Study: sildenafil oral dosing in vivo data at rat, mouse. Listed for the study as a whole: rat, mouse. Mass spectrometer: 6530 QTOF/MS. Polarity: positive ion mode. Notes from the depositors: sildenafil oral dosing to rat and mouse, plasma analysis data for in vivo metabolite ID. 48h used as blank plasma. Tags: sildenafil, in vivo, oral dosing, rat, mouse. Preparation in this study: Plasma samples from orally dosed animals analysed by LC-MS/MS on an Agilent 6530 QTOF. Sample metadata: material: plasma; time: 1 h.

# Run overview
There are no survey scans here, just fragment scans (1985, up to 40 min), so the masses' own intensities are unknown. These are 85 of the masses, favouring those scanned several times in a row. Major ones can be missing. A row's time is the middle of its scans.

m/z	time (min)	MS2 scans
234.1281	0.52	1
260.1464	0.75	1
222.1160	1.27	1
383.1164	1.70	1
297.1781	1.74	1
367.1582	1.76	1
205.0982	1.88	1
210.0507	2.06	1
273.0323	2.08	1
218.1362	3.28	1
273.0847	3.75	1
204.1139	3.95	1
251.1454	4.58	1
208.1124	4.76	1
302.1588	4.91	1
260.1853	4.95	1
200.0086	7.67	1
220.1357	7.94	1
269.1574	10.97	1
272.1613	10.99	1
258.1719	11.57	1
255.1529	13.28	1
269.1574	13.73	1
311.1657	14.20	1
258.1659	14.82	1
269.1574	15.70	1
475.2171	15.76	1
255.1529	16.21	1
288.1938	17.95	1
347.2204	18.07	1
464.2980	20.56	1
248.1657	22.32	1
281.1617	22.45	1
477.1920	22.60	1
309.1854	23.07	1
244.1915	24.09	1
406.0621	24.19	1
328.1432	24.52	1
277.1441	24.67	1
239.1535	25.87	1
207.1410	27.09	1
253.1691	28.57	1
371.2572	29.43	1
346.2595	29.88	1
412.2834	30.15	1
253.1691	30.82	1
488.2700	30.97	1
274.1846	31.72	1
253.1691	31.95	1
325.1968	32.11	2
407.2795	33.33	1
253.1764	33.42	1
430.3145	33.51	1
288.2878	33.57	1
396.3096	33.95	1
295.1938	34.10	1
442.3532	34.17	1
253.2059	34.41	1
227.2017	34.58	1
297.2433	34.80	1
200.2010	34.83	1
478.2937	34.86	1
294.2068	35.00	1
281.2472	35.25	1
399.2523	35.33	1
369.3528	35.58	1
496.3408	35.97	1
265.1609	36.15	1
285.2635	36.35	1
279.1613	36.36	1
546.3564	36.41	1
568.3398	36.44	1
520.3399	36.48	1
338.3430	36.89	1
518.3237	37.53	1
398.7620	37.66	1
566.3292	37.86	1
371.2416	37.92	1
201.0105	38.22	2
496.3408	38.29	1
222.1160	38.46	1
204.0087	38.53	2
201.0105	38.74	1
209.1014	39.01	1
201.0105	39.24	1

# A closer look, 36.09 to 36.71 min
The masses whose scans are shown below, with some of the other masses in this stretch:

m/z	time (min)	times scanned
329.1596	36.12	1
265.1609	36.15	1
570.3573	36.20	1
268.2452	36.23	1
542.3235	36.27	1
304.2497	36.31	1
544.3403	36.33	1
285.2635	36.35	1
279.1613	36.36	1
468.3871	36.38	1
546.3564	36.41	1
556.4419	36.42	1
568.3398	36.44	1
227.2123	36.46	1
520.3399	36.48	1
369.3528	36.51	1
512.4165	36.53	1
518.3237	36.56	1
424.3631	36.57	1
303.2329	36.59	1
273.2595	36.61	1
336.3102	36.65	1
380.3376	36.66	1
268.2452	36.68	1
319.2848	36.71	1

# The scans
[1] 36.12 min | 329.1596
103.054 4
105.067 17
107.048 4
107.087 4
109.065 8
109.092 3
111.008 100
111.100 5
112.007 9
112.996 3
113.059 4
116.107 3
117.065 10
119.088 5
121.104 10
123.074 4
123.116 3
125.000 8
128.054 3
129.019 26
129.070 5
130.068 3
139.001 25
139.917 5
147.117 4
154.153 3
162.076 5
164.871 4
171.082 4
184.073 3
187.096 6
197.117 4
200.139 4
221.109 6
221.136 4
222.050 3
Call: Tentative composition C16H25O7+.
Assigned peaks:
- 103.054: C8H7+
- 109.065: C7H9O+
- 111.008: C5H3O3+
- 113.059: C6H9O2+
- 129.019: C5H5O4+
- 129.070: C10H9+
- 187.096: C9H15O4+ (loss of C7H10O3)
- 197.117: C11H17O3+ (loss of C5H8O4)

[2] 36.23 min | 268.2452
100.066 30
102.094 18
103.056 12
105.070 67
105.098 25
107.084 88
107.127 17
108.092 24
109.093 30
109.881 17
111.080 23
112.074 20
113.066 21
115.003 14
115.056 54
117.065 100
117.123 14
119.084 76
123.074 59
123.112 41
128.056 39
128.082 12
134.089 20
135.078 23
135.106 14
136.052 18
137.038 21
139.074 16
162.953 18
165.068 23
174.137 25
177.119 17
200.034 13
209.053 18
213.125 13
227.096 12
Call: Unassigned.

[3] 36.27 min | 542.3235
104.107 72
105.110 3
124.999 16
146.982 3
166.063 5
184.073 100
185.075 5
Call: Likely the lipid LPC 20:5 (C28H48NO7P, [M+H]+).
Assigned peaks:
- 104.107: C5H14NO+
- 124.999: C2H6O4P+
- 166.063: C5H13NO3P+
- 184.073: C5H15NO4P+

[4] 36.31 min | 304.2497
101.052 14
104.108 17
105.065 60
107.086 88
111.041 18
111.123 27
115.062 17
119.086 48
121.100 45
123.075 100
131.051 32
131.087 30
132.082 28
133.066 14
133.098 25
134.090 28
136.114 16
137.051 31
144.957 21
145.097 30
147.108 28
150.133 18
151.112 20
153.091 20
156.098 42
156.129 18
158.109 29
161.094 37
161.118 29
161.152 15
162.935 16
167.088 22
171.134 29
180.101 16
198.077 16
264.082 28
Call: Tentative composition C16H34NO4+. This scan alone may not settle the call. Some main peaks are unassigned, so the spectrum may be mixed.

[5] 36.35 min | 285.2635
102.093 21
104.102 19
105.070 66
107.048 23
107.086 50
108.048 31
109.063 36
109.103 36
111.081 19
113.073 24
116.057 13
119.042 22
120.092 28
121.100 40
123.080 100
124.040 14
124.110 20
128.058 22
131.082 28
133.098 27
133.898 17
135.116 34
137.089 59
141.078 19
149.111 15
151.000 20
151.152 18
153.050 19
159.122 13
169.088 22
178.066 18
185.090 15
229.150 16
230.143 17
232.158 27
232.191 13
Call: No confident match or formula.

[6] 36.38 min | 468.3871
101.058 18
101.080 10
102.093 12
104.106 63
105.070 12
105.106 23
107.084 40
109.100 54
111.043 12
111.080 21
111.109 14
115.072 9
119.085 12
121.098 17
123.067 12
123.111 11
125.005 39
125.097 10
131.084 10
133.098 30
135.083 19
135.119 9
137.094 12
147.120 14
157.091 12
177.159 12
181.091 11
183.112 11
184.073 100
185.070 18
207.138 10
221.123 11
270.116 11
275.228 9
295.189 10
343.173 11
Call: Small ions: 133.098 C5H13N2O2+, 119.085 C9H11+, 111.080 C7H11O+, 105.070 C8H9+.

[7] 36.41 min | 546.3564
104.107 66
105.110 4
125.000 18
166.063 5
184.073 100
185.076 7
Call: LPC 20:3, C28H52NO7P, [M+H]+; lysophosphatidylcholine by its class-specific fragments.
Assigned peaks:
- 104.107: C5H14NO+
- 125.000: C2H6O4P+
- 166.063: C5H13NO3P+
- 184.073: C5H15NO4P+

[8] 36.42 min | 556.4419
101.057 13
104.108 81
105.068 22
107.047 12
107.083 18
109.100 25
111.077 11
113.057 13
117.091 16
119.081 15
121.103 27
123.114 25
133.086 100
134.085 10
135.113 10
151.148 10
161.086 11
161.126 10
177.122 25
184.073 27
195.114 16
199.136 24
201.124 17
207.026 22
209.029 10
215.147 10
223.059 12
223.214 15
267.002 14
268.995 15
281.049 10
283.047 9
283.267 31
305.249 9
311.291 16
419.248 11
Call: Tentative composition C28H62NO9+. This scan alone may not settle the call.

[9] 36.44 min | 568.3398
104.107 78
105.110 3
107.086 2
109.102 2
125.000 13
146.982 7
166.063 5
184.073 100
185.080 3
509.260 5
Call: Comes out with scan 7, and together they fit one molecule, C28H52NO7P, as [M+H]+ there and [M+Na]+ here. Without that clue: C30H51NO7P+; most likely C30H50NO7P as [M+H]+. No structure assigned. Class: Glycerophospholipids.
Assigned peaks:
- 104.107: C5H14NO+
- 125.000: C2H6O4P+
- 166.063: C5H13NO3P+
- 184.073: C5H15NO4P+

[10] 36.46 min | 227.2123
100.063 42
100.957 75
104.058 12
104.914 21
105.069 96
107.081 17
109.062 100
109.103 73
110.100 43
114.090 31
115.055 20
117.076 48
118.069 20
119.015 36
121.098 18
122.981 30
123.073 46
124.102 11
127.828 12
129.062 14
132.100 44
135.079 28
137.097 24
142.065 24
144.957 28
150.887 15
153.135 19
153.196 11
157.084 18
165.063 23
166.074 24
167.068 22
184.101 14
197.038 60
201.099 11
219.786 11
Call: Unassigned.

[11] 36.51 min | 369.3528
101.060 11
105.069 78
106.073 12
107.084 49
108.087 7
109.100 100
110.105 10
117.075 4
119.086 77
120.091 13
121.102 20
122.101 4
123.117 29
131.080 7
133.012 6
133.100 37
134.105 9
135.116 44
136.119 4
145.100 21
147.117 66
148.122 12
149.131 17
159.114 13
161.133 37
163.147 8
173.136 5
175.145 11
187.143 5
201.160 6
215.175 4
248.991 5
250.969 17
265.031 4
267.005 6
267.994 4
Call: Small ions: 147.117 C11H15+, 123.117 C9H15+, 119.086 C9H11+.

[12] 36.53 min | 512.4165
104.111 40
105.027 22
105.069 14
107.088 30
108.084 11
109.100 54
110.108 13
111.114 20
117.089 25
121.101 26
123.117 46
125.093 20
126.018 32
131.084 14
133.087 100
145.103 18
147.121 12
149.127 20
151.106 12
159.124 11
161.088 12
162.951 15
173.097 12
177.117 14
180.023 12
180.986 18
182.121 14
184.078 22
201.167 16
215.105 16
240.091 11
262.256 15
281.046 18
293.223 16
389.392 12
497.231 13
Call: Tentative composition C26H58NO8+. Some main peaks are unassigned, so the spectrum may be mixed.

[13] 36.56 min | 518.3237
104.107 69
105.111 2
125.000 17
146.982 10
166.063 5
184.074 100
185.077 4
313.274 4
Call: C26H49NO7P+; most likely C26H48NO7P as [M+H]+. No structure assigned. Class: Glycerophospholipids.
Assigned peaks:
- 104.107: C5H14NO+
- 125.000: C2H6O4P+
- 166.063: C5H13NO3P+
- 184.074: C5H15NO4P+

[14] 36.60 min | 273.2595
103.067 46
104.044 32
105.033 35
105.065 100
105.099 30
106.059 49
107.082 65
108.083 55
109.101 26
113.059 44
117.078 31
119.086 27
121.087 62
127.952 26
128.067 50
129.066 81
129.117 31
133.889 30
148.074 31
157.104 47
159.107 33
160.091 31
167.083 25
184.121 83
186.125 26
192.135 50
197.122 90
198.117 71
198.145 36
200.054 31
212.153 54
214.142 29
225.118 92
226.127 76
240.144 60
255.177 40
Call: Small ions: 119.086 C9H11+.

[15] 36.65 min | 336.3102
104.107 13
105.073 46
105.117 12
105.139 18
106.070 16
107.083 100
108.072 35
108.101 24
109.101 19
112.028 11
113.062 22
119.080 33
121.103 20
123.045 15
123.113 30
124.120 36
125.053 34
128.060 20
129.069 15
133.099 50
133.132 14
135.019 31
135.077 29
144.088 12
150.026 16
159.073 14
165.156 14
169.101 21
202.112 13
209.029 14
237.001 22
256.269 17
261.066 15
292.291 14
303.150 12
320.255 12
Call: Small ions: 123.045 C7H7O2+, 109.101 C8H13+, 104.107 C5H14NO+.

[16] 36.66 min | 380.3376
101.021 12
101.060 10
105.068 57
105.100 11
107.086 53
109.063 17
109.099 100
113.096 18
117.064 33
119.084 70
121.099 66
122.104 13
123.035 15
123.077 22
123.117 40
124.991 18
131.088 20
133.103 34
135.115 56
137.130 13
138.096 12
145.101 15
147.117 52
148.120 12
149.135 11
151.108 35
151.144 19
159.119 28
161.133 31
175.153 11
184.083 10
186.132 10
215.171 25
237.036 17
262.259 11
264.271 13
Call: Tentative composition C20H46NO5+. This spectrum alone may not be enough to confirm it. Some main peaks are unassigned, so the spectrum may be mixed.

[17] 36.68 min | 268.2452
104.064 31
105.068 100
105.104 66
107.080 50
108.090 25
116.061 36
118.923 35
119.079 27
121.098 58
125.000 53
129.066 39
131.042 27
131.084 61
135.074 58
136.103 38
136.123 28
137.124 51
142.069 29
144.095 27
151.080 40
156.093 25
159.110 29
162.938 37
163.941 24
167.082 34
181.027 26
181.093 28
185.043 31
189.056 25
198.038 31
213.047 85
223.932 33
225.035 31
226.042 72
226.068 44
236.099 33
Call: Unknown.

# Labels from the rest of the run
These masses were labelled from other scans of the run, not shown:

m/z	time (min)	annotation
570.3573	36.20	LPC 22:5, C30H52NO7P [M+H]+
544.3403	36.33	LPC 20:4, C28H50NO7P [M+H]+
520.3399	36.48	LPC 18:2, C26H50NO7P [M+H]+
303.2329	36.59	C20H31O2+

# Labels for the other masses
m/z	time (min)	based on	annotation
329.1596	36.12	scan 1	tentatively C16H25O7+
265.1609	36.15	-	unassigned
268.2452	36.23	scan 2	unassigned
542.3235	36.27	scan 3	likely LPC 20:5, C28H48NO7P [M+H]+
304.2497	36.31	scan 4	tentatively C16H34NO4+ (the spectrum may be mixed)
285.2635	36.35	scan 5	unassigned
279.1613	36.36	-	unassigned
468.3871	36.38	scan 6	unassigned
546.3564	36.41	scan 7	LPC 20:3, C28H52NO7P [M+H]+
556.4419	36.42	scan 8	tentatively C28H62NO9+
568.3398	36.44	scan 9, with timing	probably C30H50NO7P [M+H]+, though it may just be [M+Na]+ of the molecule that gives 546.3564 (LPC 20:3)
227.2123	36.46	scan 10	unassigned
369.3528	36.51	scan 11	unassigned
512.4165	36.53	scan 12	tentatively C26H58NO8+ (the spectrum may be mixed)
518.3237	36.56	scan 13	probably C26H48NO7P [M+H]+
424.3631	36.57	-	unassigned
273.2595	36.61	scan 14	unassigned
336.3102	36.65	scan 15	unassigned
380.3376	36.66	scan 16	tentatively C20H46NO5+ (the spectrum may be mixed)
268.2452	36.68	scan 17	unassigned
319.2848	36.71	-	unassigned